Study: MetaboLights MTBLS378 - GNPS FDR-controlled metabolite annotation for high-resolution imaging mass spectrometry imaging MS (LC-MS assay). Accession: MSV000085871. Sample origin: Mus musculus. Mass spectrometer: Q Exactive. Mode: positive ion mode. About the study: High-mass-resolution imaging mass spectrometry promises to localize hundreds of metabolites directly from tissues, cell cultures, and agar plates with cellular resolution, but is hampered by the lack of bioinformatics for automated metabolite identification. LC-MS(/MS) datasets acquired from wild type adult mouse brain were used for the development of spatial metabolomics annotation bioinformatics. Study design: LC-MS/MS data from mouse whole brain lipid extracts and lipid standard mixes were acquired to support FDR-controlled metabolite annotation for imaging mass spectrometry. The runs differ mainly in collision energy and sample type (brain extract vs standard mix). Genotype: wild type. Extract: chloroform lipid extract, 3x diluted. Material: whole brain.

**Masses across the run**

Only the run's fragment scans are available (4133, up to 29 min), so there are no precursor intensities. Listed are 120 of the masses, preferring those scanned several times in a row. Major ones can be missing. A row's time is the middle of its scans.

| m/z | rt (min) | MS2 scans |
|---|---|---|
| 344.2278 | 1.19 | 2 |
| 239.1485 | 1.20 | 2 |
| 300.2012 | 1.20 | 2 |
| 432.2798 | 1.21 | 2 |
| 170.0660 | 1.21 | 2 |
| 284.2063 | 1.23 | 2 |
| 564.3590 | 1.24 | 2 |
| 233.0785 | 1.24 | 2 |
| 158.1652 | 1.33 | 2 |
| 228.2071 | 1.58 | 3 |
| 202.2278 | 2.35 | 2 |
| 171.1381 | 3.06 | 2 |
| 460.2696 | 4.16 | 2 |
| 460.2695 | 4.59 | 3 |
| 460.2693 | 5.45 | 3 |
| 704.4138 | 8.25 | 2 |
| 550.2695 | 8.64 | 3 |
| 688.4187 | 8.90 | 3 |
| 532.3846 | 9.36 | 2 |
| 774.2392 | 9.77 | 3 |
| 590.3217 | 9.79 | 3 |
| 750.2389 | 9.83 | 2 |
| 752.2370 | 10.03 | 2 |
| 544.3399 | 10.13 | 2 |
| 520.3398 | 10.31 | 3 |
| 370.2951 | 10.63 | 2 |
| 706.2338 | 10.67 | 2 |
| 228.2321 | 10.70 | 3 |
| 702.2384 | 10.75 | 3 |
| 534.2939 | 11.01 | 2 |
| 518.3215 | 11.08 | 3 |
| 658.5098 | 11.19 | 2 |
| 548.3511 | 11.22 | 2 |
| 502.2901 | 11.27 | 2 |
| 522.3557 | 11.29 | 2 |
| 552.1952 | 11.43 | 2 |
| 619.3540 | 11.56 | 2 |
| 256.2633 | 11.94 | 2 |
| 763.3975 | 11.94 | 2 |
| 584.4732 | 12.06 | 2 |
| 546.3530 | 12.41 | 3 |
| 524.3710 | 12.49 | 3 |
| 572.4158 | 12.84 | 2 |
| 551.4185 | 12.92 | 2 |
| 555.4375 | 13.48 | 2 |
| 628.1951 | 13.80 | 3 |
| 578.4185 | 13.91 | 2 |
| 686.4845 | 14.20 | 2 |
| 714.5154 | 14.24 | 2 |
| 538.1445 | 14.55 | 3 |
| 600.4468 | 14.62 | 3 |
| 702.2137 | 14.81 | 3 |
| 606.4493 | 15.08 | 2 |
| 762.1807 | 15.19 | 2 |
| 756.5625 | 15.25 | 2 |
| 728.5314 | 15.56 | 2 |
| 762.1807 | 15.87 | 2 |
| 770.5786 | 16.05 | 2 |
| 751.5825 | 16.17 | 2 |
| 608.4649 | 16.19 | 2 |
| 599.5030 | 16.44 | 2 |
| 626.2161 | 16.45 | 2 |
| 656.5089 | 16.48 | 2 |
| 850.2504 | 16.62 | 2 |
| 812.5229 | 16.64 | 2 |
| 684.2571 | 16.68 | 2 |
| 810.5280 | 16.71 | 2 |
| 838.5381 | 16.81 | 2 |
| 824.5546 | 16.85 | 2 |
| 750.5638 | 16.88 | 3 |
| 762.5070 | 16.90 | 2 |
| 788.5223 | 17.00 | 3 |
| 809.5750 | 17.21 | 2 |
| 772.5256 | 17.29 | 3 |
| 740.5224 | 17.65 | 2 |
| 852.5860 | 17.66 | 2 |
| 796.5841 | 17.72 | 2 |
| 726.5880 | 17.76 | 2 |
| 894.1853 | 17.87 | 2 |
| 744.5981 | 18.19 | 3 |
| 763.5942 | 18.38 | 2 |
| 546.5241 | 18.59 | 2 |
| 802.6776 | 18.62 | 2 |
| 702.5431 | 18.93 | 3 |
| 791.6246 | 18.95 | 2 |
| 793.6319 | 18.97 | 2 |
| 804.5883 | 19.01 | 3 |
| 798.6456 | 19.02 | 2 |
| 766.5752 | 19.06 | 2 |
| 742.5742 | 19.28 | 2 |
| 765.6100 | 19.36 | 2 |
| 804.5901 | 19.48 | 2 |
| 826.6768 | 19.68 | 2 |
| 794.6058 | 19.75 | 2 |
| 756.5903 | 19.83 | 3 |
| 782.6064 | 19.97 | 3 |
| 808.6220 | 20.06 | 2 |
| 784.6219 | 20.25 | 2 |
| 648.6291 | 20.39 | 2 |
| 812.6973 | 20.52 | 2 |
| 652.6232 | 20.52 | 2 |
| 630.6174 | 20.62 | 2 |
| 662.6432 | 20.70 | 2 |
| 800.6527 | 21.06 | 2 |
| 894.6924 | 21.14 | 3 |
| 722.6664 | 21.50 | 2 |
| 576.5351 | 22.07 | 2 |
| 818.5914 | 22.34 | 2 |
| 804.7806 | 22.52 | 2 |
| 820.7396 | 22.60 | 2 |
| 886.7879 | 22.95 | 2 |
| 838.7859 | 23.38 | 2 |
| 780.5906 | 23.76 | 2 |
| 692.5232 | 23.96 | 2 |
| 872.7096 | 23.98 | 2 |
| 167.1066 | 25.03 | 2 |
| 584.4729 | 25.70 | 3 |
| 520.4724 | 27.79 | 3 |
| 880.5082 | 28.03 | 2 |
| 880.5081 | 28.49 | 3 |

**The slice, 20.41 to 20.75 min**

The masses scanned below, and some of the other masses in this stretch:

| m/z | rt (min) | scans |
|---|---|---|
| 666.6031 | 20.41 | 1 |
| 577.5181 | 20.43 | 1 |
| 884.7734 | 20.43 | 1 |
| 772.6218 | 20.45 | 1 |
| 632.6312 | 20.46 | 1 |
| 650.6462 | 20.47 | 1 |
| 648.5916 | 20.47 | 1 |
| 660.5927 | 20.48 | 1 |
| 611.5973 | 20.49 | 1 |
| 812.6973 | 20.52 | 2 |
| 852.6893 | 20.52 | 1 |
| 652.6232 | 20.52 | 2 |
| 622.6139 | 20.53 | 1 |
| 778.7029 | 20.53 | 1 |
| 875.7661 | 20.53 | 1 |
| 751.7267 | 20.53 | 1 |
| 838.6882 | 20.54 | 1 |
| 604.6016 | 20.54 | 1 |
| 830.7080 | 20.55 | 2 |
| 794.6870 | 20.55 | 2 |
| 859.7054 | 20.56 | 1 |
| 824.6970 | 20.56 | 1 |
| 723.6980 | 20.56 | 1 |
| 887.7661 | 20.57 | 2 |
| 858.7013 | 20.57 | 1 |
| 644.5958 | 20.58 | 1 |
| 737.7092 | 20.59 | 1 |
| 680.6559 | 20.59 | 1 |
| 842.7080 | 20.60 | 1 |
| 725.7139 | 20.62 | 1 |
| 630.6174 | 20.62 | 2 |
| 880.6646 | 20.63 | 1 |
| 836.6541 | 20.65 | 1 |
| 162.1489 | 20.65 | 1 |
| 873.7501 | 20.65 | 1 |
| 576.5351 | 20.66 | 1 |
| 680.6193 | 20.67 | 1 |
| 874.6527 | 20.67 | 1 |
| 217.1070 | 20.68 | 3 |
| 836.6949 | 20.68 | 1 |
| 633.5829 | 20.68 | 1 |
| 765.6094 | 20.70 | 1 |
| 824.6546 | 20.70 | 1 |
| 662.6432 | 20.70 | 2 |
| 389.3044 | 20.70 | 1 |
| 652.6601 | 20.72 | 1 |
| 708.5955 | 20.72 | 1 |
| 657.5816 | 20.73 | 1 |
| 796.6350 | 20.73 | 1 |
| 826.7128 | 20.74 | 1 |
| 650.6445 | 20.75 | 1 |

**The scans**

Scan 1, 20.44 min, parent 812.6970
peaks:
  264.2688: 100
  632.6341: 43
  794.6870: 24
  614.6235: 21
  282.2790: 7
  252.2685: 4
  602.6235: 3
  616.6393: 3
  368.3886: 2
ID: Fragments are those of a hexosylceramide. Mass fits HexCer 18:1;O2/24:0, C48H93NO8, as [M+H]+. Double-bond positions are not determined.
Peak formulas, by exact mass: m/z 252.2685 C17H34N+; m/z 264.2688 C18H34N+; m/z 282.2790 C18H36NO+; m/z 614.6235 C42H80NO+; m/z 632.6341 C42H82NO2+; m/z 794.6870 C48H92NO7+ (loss of H2O)

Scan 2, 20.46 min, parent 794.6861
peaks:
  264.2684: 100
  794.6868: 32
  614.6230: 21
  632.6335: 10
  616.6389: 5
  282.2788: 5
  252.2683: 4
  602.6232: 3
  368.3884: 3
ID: Elutes with scan 1, and together they fit one molecule, C48H93NO8, as [M+H]+ there and [M+H-H2O]+ here. The ion is then C48H92NO7+.
Peak formulas, by exact mass: m/z 264.2684 C18H34N+; m/z 282.2788 C18H36NO+; m/z 614.6230 C42H80NO+; m/z 616.6389 C42H82NO+; m/z 632.6335 C42H82NO2+; m/z 794.6868 C48H92NO7+ precursor

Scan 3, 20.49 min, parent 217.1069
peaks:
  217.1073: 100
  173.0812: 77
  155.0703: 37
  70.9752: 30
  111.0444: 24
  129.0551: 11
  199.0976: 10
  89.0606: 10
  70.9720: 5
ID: Tentatively Lactone G (AA-DEG), O=C1CCCCC(=O)OCCOCCO1 (C10H16O5, [M+H]+). A better scan would help confirm this. (p = 0.58).
Peak formulas, by exact mass: m/z 89.0606 C4H9O2+; m/z 111.0444 C6H7O2+; m/z 129.0551 C6H9O3+ (loss of C4H8O2); m/z 155.0703 C8H11O3+ (loss of C2H6O2); m/z 173.0812 C8H13O4+ (loss of C2H4O); m/z 199.0976 C10H15O4+ (loss of H2O); m/z 217.1073 C10H17O5+ precursor
Candidates for C10H16O5 [M+H]+, with the chance of each: Lactone G (AA-DEG), O=C1CCCCC(=O)OCCOCCO1: 58%; other: 42%

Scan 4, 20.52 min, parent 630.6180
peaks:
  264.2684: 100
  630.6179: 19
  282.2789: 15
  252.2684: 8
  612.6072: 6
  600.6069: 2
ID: Ion formula C42H80NO2+; adduct and structure open. (p = 1.00). Likely class: Sphingolipids.
Peak formulas, by exact mass: m/z 252.2684 C17H34N+; m/z 264.2684 C18H34N+; m/z 282.2789 C18H36NO+; m/z 612.6072 C42H78NO+ (loss of H2O); m/z 630.6179 C42H80NO2+ precursor

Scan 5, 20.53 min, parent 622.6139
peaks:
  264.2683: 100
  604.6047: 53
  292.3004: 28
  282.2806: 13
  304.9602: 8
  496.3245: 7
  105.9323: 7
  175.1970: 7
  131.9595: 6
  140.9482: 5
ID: Lipid: Cer 18:1;O2/22:0 (C40H79NO3, [M+H]+). Double-bond positions are not determined.
Peak formulas, by exact mass: m/z 264.2683 C18H34N+; m/z 282.2806 C18H36NO+; m/z 292.3004 C20H38N+; m/z 604.6047 C40H78NO2+ (loss of H2O)

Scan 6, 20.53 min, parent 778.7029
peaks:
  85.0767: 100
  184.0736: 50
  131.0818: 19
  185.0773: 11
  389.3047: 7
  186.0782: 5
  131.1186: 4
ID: Fragments with one fitting formula: 131.0818 C5H11N2O2+, 85.0767 C4H9N2+.

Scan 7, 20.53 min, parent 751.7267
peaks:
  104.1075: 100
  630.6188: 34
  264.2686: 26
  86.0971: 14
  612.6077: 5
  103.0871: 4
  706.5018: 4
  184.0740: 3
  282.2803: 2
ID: Fragments with one fitting formula: 104.1075 C5H14NO+, 86.0971 C5H12N+. Often a marker: 104.1075 (choline); isomers are possible. Formula candidates: C47H95N2O4+ 0.08.

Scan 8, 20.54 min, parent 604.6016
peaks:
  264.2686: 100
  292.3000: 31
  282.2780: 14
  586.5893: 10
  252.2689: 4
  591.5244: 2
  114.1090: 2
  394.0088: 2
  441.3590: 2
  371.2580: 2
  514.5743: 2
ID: Elutes with scan 5, and together they fit one molecule, C40H79NO3, as [M+H]+ there and [M+H-H2O]+ here. That would make the ion C40H78NO2+.
Peak formulas, by exact mass: m/z 252.2689 C17H34N+; m/z 264.2686 C18H34N+; m/z 292.3000 C20H38N+

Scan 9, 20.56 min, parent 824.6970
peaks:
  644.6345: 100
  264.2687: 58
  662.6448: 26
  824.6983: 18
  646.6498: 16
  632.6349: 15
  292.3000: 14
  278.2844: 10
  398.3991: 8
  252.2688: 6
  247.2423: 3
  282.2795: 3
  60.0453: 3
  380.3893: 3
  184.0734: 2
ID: Fragments are those of a hexosylceramide. Mass fits HexCer 18:1;O2/25:1, C49H93NO8, as [M+H]+. Double-bond positions are not determined.
Peak formulas, by exact mass: m/z 252.2688 C17H34N+; m/z 264.2687 C18H34N+; m/z 278.2844 C19H36N+; m/z 292.3000 C20H38N+; m/z 398.3991 C25H52NO2+; m/z 632.6349 C42H82NO2+; m/z 644.6345 C43H82NO2+; m/z 646.6498 C43H84NO2+; m/z 662.6448 C43H84NO3+; m/z 824.6983 C49H94NO8+ precursor

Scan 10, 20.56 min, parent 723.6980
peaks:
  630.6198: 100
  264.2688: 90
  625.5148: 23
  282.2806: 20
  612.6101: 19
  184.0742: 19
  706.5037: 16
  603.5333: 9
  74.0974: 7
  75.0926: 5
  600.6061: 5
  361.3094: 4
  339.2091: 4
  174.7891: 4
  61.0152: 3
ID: Formula candidates: C45H91N2O4+ 0.67. If right, neutral C45H90N2O4, [M+H]+. Assuming C45H91N2O4+: fragment formulas: 630.6198 C42H80NO2+, 612.6101 C42H78NO+, 282.2806 C18H36NO+, 264.2688 C18H34N+, 75.0926 C3H11N2+, 74.0974 C4H12N+.

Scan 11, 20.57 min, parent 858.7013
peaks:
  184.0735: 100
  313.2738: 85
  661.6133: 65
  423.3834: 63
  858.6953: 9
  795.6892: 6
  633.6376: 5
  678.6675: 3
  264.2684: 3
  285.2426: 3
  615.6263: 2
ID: Level 3: MGDG 16:0_24:1 | C49H92O10 | [M+NH4]+.
Peak formulas, by exact mass: m/z 313.2738 C19H37O3+; m/z 423.3834 C27H51O3+; m/z 661.6133 C43H81O4+; m/z 858.6953 C49H96NO10+ precursor

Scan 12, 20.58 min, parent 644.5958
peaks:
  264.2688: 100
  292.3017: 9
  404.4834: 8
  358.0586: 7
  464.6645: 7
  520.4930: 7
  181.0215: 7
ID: Appears at about the same time as scan 5, and the two masses fit one molecule, C40H79NO3, as [M+H]+ there and [M+Na]+ here. [M+Na]+ of Cer 40:1;O2, C40H79NO3. This ion alone may not settle the call. (p = 0.92).
Peak formulas, by exact mass: m/z 264.2688 C18H34N+

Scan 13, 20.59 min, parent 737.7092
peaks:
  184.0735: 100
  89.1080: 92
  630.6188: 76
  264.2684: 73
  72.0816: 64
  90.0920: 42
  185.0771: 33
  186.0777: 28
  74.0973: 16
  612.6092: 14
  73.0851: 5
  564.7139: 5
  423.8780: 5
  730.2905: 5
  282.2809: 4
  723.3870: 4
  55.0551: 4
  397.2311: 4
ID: Fragments with one fitting formula: 90.0920 C4H12NO+, 89.1080 C4H13N2+.

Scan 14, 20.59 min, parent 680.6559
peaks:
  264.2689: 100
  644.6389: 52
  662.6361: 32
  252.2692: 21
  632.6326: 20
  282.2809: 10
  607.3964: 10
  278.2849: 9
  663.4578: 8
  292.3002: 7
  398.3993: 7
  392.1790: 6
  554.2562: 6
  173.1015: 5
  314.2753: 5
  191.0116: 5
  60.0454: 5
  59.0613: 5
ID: Probably Cer 43:1;O3, C43H85NO4, as [M+H]+. A better scan would help confirm this. (p = 0.73).
Peak formulas, by exact mass: m/z 252.2692 C17H34N+; m/z 264.2689 C18H34N+; m/z 278.2849 C19H36N+; m/z 292.3002 C20H38N+; m/z 398.3993 C25H52NO2+; m/z 632.6326 C42H82NO2+ (loss of CH4O2)

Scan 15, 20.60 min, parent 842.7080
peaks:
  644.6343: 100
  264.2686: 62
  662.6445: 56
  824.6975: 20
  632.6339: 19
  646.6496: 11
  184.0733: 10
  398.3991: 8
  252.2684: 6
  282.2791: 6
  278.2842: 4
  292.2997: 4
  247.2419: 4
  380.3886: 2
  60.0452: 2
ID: [M+H]+ of HexCer 43:1;O3, C49H95NO9. (p = 0.98).
Peak formulas, by exact mass: m/z 247.2419 C18H31+; m/z 252.2684 C17H34N+; m/z 264.2686 C18H34N+; m/z 278.2842 C19H36N+; m/z 282.2791 C18H36NO+; m/z 292.2997 C20H38N+; m/z 398.3991 C25H52NO2+; m/z 632.6339 C42H82NO2+; m/z 644.6343 C43H82NO2+; m/z 646.6496 C43H84NO2+; m/z 662.6445 C43H84NO3+; m/z 824.6975 C49H94NO8+ (loss of H2O)

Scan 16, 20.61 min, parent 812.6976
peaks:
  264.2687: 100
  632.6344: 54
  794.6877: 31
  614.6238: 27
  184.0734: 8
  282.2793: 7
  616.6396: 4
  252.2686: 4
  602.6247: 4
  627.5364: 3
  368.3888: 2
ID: HexCer 18:1;O2/24:0, C48H93NO8, [M+H]+; hexosylceramide by its class-specific fragments. Double-bond positions are not determined.
Peak formulas, by exact mass: m/z 264.2687 C18H34N+; m/z 282.2793 C18H36NO+; m/z 614.6238 C42H80NO+; m/z 616.6396 C42H82NO+; m/z 632.6344 C42H82NO2+; m/z 794.6877 C48H92NO7+ (loss of H2O)

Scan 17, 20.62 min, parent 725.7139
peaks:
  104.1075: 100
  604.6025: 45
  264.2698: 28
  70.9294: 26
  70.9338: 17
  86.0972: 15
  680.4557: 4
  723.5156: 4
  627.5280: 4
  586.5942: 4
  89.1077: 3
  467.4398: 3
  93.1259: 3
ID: Fragments with one fitting formula: 104.1075 C5H14NO+, 86.0972 C5H12N+. Often a marker: 104.1075 (choline); isomers are possible. Formula candidates: C45H93N2O4+ 0.36.

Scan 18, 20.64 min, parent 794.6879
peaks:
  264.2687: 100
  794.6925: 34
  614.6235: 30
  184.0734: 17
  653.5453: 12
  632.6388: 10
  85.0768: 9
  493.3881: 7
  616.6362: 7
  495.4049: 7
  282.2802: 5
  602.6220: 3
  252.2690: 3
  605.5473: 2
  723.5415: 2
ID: This mass peaks at the same time as that of scan 1, and together they fit one molecule, C48H93NO8, as [M+H]+ there and [M+H-H2O]+ here. That would make the ion C48H92NO7+.
Peak formulas, by exact mass: m/z 264.2687 C18H34N+; m/z 282.2802 C18H36NO+; m/z 493.3881 C30H53O5+; m/z 495.4049 C30H55O5+; m/z 614.6235 C42H80NO+; m/z 794.6925 C48H92NO7+ precursor

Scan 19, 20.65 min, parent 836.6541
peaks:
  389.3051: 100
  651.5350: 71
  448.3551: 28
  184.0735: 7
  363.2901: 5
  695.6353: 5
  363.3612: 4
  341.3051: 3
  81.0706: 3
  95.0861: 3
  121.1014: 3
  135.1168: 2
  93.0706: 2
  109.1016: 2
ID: Ion formula C49H91NO7P+; adduct and structure open. (p = 0.94). Likely class: Glycerophospholipids.
Peak formulas, by exact mass: m/z 363.2901 C23H39O3+; m/z 389.3051 C25H41O3+; m/z 448.3551 C24H51NO4P+; m/z 695.6353 C47H83O3+

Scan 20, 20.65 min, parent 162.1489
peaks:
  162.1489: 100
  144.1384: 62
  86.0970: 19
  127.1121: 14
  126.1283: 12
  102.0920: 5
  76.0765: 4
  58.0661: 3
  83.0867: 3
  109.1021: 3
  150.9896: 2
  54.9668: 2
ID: Ion formula C8H20NO2+; adduct and structure open. (p = 0.99).
Peak formulas, by exact mass: m/z 58.0661 C3H8N+; m/z 76.0765 C3H10NO+ (loss of C5H10O); m/z 86.0970 C5H12N+ (loss of C3H8O2); m/z 102.0920 C5H12NO+ (loss of C3H8O); m/z 109.1021 C8H13+ (loss of 2 H2O + NH3); m/z 126.1283 C8H16N+ (loss of 2 H2O); m/z 127.1121 C8H15O+ (loss of H2O + NH3); m/z 144.1384 C8H18NO+ (loss of H2O); m/z 162.1489 C8H20NO2+ precursor

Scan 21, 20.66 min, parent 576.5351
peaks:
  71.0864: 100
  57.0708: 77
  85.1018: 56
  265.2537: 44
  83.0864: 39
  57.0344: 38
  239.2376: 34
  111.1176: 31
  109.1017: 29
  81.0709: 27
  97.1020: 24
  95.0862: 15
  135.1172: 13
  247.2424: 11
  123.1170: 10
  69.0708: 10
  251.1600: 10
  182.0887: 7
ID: Ion formula C37H70NO3+; adduct and structure open. (p = 0.94).
Peak formulas, by exact mass: m/z 57.0344 C3H5O+; m/z 57.0708 C4H9+; m/z 69.0708 C5H9+; m/z 71.0864 C5H11+; m/z 81.0709 C6H9+; m/z 83.0864 C6H11+; m/z 85.1018 C6H13+; m/z 95.0862 C7H11+; m/z 97.1020 C7H13+; m/z 109.1017 C8H13+; m/z 111.1176 C8H15+; m/z 123.1170 C9H15+; m/z 135.1172 C10H15+; m/z 239.2376 C16H31O+; m/z 247.2424 C18H31+; m/z 265.2537 C18H33O+
Candidates for C37H66O3 [M+NH4]+, with the chance of each: Epomusenin A, CCCCCCCCCCCCC=CCCC1OC1CCCCCCCCCCCCCCC1=CC(C)OC1=O: 7%; CCCCCCCCCCCCCCC1OC1CCC=CCCCCCCCCCCCCC1=CC(C)OC1=O (in silico): 4%; other: 89%

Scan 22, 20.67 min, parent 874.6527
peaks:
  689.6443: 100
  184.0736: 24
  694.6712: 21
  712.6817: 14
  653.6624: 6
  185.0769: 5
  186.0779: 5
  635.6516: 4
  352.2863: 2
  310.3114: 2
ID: phosphatidylserine; PS 42:1; C48H92NO10P; [M+H]+. Sum composition; the individual chains are not resolved.
Peak formulas, by exact mass: m/z 653.6624 C46H85O+; m/z 689.6443 C45H85O4+; m/z 694.6712 C44H88NO4+; m/z 712.6817 C44H90NO5+

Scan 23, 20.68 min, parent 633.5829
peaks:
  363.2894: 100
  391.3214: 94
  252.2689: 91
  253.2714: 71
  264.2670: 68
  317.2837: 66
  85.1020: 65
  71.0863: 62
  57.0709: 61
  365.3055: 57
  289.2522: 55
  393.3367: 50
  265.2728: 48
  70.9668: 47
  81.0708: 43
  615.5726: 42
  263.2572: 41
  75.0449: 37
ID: Mass differences fit H2O to 615.5726. Fragments with one fitting formula: 75.0449 C3H7O2+, 71.0863 C5H11+.

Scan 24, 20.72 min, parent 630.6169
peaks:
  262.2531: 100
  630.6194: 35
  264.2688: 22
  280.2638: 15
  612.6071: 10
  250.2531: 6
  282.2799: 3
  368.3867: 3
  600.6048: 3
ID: Ion formula C42H80NO2+; adduct and structure open. (p = 1.00). Likely class: Fatty Acyls.
Peak formulas, by exact mass: m/z 250.2531 C17H32N+; m/z 262.2531 C18H32N+; m/z 264.2688 C18H34N+; m/z 280.2638 C18H34NO+; m/z 612.6071 C42H78NO+ (loss of H2O); m/z 630.6194 C42H80NO2+ precursor

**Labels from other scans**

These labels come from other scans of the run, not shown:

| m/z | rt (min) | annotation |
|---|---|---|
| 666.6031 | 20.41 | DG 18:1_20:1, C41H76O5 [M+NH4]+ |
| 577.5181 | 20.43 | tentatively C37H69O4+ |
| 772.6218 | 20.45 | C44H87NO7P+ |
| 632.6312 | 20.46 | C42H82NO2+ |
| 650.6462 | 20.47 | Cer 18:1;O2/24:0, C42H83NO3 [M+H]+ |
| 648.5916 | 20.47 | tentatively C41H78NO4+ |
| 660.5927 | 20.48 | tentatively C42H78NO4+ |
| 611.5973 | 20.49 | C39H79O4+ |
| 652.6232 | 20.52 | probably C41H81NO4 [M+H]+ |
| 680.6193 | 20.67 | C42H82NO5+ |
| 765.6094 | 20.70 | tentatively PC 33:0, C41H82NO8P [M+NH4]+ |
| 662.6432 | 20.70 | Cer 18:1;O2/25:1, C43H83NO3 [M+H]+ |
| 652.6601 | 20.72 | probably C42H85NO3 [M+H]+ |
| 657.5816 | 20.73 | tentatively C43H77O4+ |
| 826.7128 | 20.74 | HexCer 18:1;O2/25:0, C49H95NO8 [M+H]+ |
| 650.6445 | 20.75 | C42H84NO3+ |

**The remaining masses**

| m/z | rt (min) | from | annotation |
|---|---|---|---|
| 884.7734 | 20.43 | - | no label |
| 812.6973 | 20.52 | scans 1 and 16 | HexCer 18:1;O2/24:0, C48H93NO8 [M+H]+ |
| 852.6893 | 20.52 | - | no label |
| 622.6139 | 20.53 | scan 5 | Cer 18:1;O2/22:0, C40H79NO3 [M+H]+ |
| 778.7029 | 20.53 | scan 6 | no label |
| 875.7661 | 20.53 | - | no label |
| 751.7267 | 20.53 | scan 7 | no label |
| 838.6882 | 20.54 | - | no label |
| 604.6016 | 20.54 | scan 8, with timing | probably [M+H-H2O]+ of the molecule that gives 622.6139 (Cer 18:1;O2/22:0) |
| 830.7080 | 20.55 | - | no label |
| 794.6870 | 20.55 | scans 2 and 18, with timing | probably [M+H-H2O]+ of the molecule that gives 812.6973 (HexCer 18:1;O2/24:0) |
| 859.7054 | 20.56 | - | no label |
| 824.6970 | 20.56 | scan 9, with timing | HexCer 18:1;O2/25:1, C49H93NO8 [M+H]+, though it may just be [M+H-H2O]+ of the molecule that gives 842.7080 (HexCer 43:1;O3) |
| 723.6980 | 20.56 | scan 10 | no label |
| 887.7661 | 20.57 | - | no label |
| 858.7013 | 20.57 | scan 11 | MGDG 16:0_24:1, C49H92O10 [M+NH4]+ |
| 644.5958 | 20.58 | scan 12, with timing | probably [M+Na]+ of the molecule that gives 622.6139 (Cer 18:1;O2/22:0) |
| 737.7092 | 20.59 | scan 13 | no label |
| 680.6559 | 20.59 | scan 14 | likely Cer 43:1;O3, C43H85NO4 [M+H]+ |
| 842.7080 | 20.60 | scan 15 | HexCer 43:1;O3, C49H95NO9 [M+H]+ |
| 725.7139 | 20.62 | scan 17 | no label |
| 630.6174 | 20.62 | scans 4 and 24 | C42H80NO2+ |
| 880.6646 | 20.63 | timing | probably [M+K]+ of the molecule that gives 842.7080 (HexCer 43:1;O3) |
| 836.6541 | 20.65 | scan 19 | C49H91NO7P+ |
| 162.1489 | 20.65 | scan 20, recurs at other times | C8H20NO2+ (perhaps background, or a peak's tail) |
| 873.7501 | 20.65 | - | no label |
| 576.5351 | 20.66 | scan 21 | C37H70NO3+ |
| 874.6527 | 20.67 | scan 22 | PS 42:1, C48H92NO10P [M+H]+ |
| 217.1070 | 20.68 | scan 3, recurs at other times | tentatively Lactone G (AA-DEG), C10H16O5 [M+H]+, usually a lab contaminant (perhaps background, or a peak's tail) |
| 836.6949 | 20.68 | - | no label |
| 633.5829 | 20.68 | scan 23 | no label |
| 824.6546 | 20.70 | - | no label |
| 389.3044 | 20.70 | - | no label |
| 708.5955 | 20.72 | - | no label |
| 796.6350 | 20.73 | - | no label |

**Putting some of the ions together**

- At 20.52 min, 2 masses probably come from one molecule, HexCer 18:1;O2/24:0 (C48H93NO8): 812.6973 [M+H]+ and 794.6870 [M+H-H2O]+.
- At 20.53 min, 3 masses probably come from one molecule, Cer 18:1;O2/22:0 (C40H79NO3): 622.6139 [M+H]+, 644.5958 [M+Na]+ and 604.6016 [M+H-H2O]+.
- At 20.60 min, 2 masses probably come from one molecule, HexCer 43:1;O3 (C49H95NO9): 842.7080 [M+H]+ and 880.6646 [M+K]+.